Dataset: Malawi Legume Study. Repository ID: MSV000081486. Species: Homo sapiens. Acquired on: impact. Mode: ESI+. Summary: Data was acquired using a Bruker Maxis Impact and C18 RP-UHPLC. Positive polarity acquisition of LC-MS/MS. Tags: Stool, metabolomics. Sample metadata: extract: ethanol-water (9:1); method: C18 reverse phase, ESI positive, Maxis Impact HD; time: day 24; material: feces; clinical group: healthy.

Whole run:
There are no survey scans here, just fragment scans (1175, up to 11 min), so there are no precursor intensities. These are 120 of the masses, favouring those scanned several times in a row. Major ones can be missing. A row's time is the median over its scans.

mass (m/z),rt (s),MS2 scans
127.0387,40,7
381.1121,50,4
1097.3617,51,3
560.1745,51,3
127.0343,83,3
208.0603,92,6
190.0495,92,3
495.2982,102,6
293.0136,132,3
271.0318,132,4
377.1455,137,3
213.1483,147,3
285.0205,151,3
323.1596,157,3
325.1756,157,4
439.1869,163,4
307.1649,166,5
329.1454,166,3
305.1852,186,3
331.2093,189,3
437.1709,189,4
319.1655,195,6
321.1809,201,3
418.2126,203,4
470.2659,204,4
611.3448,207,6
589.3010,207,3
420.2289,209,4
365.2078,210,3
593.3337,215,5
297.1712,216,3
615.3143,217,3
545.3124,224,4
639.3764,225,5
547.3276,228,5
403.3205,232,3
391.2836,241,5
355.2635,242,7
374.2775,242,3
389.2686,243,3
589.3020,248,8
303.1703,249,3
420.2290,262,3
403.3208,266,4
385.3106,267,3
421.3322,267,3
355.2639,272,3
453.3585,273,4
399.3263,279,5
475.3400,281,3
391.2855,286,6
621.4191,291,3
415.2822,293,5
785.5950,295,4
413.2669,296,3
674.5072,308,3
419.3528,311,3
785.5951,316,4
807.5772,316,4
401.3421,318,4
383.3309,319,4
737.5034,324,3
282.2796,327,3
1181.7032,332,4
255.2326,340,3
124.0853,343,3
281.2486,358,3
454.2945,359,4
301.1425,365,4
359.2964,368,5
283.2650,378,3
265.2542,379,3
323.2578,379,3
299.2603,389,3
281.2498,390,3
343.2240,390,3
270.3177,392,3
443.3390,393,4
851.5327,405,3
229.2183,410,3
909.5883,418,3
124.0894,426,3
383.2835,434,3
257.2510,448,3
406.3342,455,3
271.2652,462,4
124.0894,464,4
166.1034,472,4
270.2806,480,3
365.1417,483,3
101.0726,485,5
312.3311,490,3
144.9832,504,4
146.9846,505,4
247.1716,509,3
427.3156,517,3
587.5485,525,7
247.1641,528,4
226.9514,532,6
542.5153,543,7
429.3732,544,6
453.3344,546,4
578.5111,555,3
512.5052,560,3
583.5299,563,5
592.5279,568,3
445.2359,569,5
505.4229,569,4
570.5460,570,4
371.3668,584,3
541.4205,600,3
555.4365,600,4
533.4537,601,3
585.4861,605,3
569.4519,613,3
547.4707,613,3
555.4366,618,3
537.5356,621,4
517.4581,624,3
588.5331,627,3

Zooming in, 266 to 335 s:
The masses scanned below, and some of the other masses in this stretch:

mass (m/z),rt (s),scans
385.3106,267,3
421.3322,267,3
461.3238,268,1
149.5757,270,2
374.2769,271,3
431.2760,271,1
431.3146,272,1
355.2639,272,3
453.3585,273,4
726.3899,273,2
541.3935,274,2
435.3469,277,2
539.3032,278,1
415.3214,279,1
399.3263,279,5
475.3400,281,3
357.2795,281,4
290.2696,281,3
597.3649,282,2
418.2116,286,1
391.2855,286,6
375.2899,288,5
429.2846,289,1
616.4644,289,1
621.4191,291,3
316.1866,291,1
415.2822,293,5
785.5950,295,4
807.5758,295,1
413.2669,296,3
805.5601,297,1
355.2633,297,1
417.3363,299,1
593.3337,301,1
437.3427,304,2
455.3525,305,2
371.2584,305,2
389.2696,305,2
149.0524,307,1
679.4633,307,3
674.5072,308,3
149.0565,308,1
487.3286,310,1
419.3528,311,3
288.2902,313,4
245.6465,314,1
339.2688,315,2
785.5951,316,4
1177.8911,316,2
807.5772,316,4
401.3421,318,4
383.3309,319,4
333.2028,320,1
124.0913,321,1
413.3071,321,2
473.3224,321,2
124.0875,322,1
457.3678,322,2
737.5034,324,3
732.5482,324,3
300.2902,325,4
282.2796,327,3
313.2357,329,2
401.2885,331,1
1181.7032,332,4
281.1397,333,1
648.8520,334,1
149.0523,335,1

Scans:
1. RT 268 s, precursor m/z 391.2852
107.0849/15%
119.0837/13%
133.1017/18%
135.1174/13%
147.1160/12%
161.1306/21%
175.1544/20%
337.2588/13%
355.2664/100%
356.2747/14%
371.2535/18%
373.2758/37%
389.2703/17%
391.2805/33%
The ion is C24H39O4+.

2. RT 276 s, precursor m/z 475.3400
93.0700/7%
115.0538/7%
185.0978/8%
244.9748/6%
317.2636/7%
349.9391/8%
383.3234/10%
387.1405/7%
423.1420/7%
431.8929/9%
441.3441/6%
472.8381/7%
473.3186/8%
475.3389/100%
Tentative composition C29H47O5+. A better scan would help confirm this.

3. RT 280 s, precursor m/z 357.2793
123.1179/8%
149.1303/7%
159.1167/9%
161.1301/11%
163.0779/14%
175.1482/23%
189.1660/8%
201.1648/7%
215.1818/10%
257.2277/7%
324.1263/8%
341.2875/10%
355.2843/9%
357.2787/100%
The ion is C24H37O2+.

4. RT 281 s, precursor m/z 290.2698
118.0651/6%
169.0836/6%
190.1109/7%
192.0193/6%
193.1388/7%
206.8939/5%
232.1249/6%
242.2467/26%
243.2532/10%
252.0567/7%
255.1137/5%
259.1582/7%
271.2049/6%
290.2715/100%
The ion is C16H36NO3+. A better scan would help confirm this.

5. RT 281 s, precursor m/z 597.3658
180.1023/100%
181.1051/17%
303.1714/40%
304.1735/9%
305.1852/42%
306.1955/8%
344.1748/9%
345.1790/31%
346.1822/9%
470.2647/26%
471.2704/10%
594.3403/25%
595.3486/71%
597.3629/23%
[M+H]+ of C33H48N4O6; best candidate, uncertain: Stercobilinogen, CCC1C(=O)NC(Cc2[nH]c(Cc3[nH]c(CC4NC(=O)C(C)C4CC)c(C)c3CCC(=O)O)c(CCC(=O)O)c2C)C1C. Confidence 0.52.
Ranked candidates for C33H48N4O6 [M+H]+:
  Stercobilinogen, CCC1C(=O)NC(Cc2[nH]c(Cc3[nH]c(CC4NC(=O)C(C)C4CC)c(C)c3CCC(=O)O)c(CCC(=O)O)c2C)C1C 0.52
  not listed 0.48
Peak formulas, by exact mass:
  597.3629 = C33H49N4O6+ (precursor)
  470.2647 = C26H36N3O5+
  306.1955 = C20H24N3+
  305.1852 = C17H25N2O3+
  303.1714 = C17H23N2O3+
  180.1023 = C10H14NO2+

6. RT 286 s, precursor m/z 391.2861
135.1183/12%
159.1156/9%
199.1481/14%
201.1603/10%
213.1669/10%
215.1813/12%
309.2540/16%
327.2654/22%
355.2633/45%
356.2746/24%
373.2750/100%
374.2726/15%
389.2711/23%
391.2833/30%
The ion is C24H39O4+. Confidence 0.95.
Peak formulas, by exact mass:
  391.2833 = C24H39O4+ (precursor)
  373.2750 = C24H37O3+ (H2O lost)
  355.2633 = C24H35O2+ (2 H2O lost)
  215.1813 = C16H23+
  199.1481 = C15H19+

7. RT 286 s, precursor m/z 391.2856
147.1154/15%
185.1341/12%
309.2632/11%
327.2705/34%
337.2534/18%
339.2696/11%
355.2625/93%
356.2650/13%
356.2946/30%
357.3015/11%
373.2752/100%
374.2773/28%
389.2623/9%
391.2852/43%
The ion is C24H39O4+. Confidence 1.00. Class: Steroids and steroid derivatives.
Peak formulas, by exact mass:
  391.2852 = C24H39O4+ (precursor)
  373.2752 = C24H37O3+ (H2O lost)
  355.2625 = C24H35O2+ (2 H2O lost)
  337.2534 = C24H33O+ (3 H2O lost)
  327.2705 = C23H35O+ (CH2O2 + H2O lost)
  185.1341 = C14H17+

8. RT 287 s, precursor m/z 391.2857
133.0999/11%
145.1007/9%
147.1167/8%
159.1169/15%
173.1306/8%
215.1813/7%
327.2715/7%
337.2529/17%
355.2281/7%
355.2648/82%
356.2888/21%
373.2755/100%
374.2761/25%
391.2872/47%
The ion is C24H39O4+. Confidence 0.97.
Peak formulas, by exact mass:
  391.2872 = C24H39O4+ (precursor)
  373.2755 = C24H37O3+ (H2O lost)
  355.2648 = C24H35O2+ (2 H2O lost)
  337.2529 = C24H33O+ (3 H2O lost)
  215.1813 = C16H23+
  159.1169 = C12H15+
  147.1167 = C11H15+
  145.1007 = C11H13+

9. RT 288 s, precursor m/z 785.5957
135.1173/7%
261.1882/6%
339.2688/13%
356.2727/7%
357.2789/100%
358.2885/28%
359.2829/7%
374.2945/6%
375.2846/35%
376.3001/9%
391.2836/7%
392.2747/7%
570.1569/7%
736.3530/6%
The ion is C48H81O8+. Confidence 0.99.
Peak formulas, by exact mass:
  391.2836 = C24H39O4+
  357.2789 = C24H37O2+
  339.2688 = C24H35O+
  135.1173 = C10H15+

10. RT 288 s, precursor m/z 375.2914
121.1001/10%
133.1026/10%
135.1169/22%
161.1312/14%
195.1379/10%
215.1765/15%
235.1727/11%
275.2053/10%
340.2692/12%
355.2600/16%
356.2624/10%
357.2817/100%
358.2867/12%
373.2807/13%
The ion is C24H39O3+. Confidence 0.98. Class: Steroids and steroid derivatives.
Peak formulas, by exact mass:
  357.2817 = C24H37O2+ (H2O lost)
  195.1379 = C12H19O2+
  135.1169 = C10H15+
  121.1001 = C9H13+

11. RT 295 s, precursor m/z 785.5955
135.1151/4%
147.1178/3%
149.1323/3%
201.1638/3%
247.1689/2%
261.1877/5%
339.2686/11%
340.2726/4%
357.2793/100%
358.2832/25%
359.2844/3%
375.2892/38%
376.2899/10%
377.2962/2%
The ion is C48H81O8+. Confidence 1.00.
Peak formulas, by exact mass:
  375.2892 = C24H39O3+
  357.2793 = C24H37O2+
  339.2686 = C24H35O+

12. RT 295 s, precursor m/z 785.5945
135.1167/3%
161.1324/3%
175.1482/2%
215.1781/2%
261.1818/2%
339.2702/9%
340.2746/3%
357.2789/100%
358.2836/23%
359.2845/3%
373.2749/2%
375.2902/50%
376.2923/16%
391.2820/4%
The ion is C48H81O8+. Confidence 1.00.
Peak formulas, by exact mass:
  375.2902 = C24H39O3+
  357.2789 = C24H37O2+
  339.2702 = C24H35O+

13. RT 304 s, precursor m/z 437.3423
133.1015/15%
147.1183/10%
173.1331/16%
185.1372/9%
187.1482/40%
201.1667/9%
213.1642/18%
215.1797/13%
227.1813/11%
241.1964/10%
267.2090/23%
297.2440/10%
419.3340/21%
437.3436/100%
Tentative composition C30H45O2+. Confidence 0.89.
Peak formulas, by exact mass:
  437.3436 = C30H45O2+ (precursor)
  419.3340 = C30H43O+ (H2O lost)
  267.2090 = C20H27+
  241.1964 = C18H25+
  227.1813 = C17H23+
  215.1797 = C16H23+
  213.1642 = C16H21+
  187.1482 = C14H19+
  173.1331 = C13H17+
  133.1015 = C10H13+

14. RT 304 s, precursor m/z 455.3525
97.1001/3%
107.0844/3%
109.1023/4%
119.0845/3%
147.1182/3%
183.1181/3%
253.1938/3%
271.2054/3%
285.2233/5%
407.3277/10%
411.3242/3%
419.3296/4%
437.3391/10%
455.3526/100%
The ion is C30H47O3+. Confidence 0.99.
Peak formulas, by exact mass:
  455.3526 = C30H47O3+ (precursor)
  437.3391 = C30H45O2+ (H2O lost)
  419.3296 = C30H43O+ (2 H2O lost)
  411.3242 = C28H43O2+ (C2H4O lost)
  285.2233 = C20H29O+
  271.2054 = C19H27O+
  253.1938 = C19H25+
  183.1181 = C14H15+
  147.1182 = C11H15+
  119.0845 = C9H11+
  109.1023 = C8H13+
  107.0844 = C8H11+
  97.1001 = C7H13+

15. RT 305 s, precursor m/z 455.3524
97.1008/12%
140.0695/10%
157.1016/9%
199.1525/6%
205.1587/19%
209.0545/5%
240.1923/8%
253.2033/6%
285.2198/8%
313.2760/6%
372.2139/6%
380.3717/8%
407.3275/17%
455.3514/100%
The ion is C30H47O3+.

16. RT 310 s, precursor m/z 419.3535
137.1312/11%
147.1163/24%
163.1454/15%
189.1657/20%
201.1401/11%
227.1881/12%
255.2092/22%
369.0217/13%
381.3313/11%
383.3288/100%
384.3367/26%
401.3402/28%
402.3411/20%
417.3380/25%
The ion is C27H47O3+. Confidence 0.99.
Ranked candidates:
  7alpha,25-dihydroxycholesterol, CC(CCCC(C)(C)O)C1CCC2C3C(O)C=C4CC(O)CCC4(C)C3CCC12C as [M+H]+ 0.18
  24S,25-dihydroxycholesterol, CC(CCC(O)C(C)(C)O)C1CCC2C3CC=C4CC(O)CCC4(C)C3CCC12C as [M+H]+ 0.06
  7alpha,12alpha-dihydroxy-5beta-cholestan-3-one, CC(C)CCCC(C)C1CCC2C3C(O)CC4CC(=O)CCC4(C)C3CC(O)C12C as [M+H]+ 0.06
  5beta-cholestane-3alpha,7alpha,12alpha,26-tetrol, CC(CO)CCCC(C)C1CCC2C3C(O)CC4CC(O)CCC4(C)C3CC(O)C12C as [M+H-H2O]+ 0.06
  not listed 0.64
Peak formulas, by exact mass:
  401.3402 = C27H45O2+ (H2O lost)
  383.3288 = C27H43O+ (2 H2O lost)
  147.1163 = C11H15+

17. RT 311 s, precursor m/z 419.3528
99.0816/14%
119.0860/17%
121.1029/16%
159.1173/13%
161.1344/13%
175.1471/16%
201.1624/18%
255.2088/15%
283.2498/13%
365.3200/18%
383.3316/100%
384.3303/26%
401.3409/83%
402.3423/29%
The ion is C27H47O3+. Confidence 1.00.
Peak formulas, by exact mass:
  401.3409 = C27H45O2+ (H2O lost)
  383.3316 = C27H43O+ (2 H2O lost)
  365.3200 = C27H41+ (3 H2O lost)
  201.1624 = C15H21+
  175.1471 = C13H19+
  159.1173 = C12H15+
  119.0860 = C9H11+
  99.0816 = C6H11O+

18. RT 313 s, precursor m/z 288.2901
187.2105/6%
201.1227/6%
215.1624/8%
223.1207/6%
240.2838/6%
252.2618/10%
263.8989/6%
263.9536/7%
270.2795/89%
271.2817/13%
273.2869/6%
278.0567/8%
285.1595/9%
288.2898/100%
The ion is C17H38NO2+. Confidence 0.95.
Peak formulas, by exact mass:
  288.2898 = C17H38NO2+ (precursor)
  270.2795 = C17H36NO+ (H2O lost)

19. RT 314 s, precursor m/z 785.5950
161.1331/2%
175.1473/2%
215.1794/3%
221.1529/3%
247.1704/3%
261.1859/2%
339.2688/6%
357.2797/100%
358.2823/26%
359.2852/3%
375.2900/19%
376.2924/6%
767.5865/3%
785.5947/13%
The ion is C48H81O8+. Confidence 1.00.
Peak formulas, by exact mass:
  785.5947 = C48H81O8+ (precursor)
  375.2900 = C24H39O3+
  357.2797 = C24H37O2+
  339.2688 = C24H35O+

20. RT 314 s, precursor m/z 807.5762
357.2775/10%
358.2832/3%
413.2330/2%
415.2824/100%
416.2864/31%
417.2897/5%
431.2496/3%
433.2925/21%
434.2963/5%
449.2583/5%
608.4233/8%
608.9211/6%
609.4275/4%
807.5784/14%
The ion is C48H80NaO8+. Confidence 1.00.

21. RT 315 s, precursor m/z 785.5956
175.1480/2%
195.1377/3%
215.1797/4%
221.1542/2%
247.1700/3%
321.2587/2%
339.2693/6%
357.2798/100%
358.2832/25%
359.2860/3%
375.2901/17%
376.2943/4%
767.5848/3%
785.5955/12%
The ion is C48H81O8+. Confidence 1.00.
Peak formulas, by exact mass:
  785.5955 = C48H81O8+ (precursor)
  375.2901 = C24H39O3+
  357.2798 = C24H37O2+
  339.2693 = C24H35O+

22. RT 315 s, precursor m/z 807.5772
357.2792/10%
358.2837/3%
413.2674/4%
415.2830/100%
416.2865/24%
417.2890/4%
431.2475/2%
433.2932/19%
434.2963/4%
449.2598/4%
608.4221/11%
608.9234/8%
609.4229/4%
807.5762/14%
The ion is C48H80NaO8+. Confidence 1.00.

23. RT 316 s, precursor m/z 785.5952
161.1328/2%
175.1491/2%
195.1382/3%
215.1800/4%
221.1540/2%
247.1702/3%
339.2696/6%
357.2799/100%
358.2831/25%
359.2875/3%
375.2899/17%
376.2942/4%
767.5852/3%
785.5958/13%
The ion is C48H81O8+. Confidence 1.00. Class: Steroids and steroid derivatives.
Peak formulas, by exact mass:
  785.5958 = C48H81O8+ (precursor)
  375.2899 = C24H39O3+
  357.2799 = C24H37O2+
  339.2696 = C24H35O+

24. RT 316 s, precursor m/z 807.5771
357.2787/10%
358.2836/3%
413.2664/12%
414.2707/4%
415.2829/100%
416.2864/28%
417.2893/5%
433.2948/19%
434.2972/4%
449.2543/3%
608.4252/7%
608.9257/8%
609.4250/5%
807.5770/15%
The ion is C48H80NaO8+. Confidence 1.00.

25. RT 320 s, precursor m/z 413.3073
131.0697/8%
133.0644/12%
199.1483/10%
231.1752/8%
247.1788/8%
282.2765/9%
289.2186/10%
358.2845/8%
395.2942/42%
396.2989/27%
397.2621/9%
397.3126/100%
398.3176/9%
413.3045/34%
Tentative composition C27H41O3+.

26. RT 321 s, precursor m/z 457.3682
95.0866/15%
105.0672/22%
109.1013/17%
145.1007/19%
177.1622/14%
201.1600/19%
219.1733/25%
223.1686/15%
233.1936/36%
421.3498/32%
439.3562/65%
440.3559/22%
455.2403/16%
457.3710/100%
The ion is C30H49O3+.

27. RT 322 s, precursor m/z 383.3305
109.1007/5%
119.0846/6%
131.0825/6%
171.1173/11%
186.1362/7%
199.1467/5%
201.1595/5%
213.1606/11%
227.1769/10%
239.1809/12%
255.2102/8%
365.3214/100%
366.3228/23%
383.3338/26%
Ion C27H43O+, likely [M+H]+ of C27H42O; structure open. Confidence 0.87.
Ranked candidates:
  7-dehydrodesmosterol, CC(C)=CCCC(C)C1CCC2C3=CC=C4CC(O)CCC4(C)C3CCC21C as [M+H]+ 0.25
  CC(C)CCCC(C)C1CCC2C3=CC=C4CC(O)CCC4(C)C3=CCC21C as [M+H]+ 0.07
  cholesta-5,7-dien-3beta,24S-diol, CC(C)C(O)CCC(C)C1CCC2C3=CC=C4CC(O)CCC4(C)C3CCC21C as [M+H-H2O]+ 0.06
  cholesta-5,7-dien-3beta,25-diol, CC(CCCC(C)(C)O)C1CCC2C3=CC=C4CC(O)CCC4(C)C3CCC21C as [M+H-H2O]+ 0.05
  not listed 0.57
Peak formulas, by exact mass:
  383.3338 = C27H43O+ (precursor)
  365.3214 = C27H41+ (H2O lost)
  255.2102 = C19H27+
  239.1809 = C18H23+
  199.1467 = C15H19+
  171.1173 = C13H15+
  119.0846 = C9H11+
  109.1007 = C8H13+

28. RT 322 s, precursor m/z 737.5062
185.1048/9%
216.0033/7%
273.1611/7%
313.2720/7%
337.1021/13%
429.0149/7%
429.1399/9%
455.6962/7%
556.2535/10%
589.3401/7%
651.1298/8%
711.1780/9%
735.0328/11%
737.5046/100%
Tentative composition C36H74NaO13+. Another ion of the same compound would help confirm this.

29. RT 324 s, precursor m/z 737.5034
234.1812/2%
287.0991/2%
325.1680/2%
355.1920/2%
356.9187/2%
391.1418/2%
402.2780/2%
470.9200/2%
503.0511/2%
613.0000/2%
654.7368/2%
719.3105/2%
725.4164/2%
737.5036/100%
Tentative composition C36H74NaO13+. Another ion of the same compound would help confirm this.

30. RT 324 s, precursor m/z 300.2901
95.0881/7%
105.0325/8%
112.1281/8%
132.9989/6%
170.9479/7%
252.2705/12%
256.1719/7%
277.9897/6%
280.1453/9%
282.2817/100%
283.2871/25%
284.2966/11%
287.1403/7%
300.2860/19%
Ion C18H38NO2+, likely [M+H]+ of C18H37NO2; structure open.

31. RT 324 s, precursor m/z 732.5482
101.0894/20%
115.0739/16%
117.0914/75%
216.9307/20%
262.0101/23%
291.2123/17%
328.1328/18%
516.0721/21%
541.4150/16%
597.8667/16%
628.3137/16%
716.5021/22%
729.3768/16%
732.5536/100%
Tentative composition C36H78NO13+. A better scan would help confirm this.

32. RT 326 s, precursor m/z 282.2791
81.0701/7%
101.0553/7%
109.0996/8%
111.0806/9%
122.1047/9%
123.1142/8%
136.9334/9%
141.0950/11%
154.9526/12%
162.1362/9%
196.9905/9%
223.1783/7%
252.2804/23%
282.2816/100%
Tentative composition C18H36NO+.

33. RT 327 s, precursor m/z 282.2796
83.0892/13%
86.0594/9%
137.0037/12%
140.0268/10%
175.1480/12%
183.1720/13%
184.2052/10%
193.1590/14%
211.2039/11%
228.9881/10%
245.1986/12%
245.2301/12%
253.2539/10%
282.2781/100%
Tentative composition C18H36NO+.

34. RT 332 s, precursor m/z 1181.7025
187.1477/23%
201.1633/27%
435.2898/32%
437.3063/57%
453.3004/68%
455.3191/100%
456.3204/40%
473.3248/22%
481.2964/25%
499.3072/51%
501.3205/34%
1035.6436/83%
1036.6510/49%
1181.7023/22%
Losses from the precursor: C6H10O4 to 1035.6436.

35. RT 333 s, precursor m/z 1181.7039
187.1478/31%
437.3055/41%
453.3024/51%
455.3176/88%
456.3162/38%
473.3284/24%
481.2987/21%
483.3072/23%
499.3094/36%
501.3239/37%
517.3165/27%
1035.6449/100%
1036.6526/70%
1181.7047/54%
Losses from the precursor: C6H10O4 to 1035.6449.

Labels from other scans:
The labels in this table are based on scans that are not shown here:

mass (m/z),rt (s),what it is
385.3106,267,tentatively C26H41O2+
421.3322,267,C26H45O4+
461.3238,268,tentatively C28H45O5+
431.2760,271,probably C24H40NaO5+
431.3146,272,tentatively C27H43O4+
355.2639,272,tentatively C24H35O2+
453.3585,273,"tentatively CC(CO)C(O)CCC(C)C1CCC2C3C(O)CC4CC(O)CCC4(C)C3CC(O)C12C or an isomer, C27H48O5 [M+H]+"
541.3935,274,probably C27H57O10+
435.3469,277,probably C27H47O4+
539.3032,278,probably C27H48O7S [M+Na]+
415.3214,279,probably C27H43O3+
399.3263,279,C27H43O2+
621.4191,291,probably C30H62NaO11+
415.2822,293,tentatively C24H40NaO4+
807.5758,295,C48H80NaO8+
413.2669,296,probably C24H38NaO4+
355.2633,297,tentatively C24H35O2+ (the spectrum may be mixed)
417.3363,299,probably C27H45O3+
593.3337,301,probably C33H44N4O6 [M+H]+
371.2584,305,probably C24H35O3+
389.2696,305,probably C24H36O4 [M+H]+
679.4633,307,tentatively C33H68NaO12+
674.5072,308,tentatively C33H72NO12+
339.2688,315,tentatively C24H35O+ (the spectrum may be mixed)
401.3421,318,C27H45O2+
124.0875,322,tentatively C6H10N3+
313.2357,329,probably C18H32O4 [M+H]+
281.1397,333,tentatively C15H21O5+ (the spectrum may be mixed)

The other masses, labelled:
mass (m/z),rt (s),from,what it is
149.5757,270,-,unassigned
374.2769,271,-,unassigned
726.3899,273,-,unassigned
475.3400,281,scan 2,tentatively C29H47O5+
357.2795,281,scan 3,probably C24H37O2+
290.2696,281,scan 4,probably C16H36NO3+
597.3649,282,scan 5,"tentatively Stercobilinogen, C33H48N4O6 [M+H]+"
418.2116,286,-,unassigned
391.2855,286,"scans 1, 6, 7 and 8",probably C24H39O4+
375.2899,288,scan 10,C24H39O3+
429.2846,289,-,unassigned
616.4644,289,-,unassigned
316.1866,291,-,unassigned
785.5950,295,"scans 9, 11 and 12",C48H81O8+
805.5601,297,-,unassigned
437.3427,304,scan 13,tentatively C30H45O2+
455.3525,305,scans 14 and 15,C30H47O3+
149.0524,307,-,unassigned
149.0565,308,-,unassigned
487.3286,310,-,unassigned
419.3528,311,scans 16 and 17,C27H47O3+
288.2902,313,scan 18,C17H38NO2+
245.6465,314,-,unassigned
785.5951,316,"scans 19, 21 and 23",C48H81O8+
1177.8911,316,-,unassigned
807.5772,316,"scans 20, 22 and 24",C48H80NaO8+
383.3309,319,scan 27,probably C27H42O [M+H]+
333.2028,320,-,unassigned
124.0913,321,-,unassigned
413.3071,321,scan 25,tentatively C27H41O3+
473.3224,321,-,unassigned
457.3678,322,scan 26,probably C30H49O3+
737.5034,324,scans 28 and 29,tentatively C36H74NaO13+
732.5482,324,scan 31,tentatively C36H78NO13+
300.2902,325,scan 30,probably C18H37NO2 [M+H]+
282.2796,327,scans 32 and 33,tentatively C18H36NO+
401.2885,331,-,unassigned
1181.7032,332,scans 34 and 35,unassigned
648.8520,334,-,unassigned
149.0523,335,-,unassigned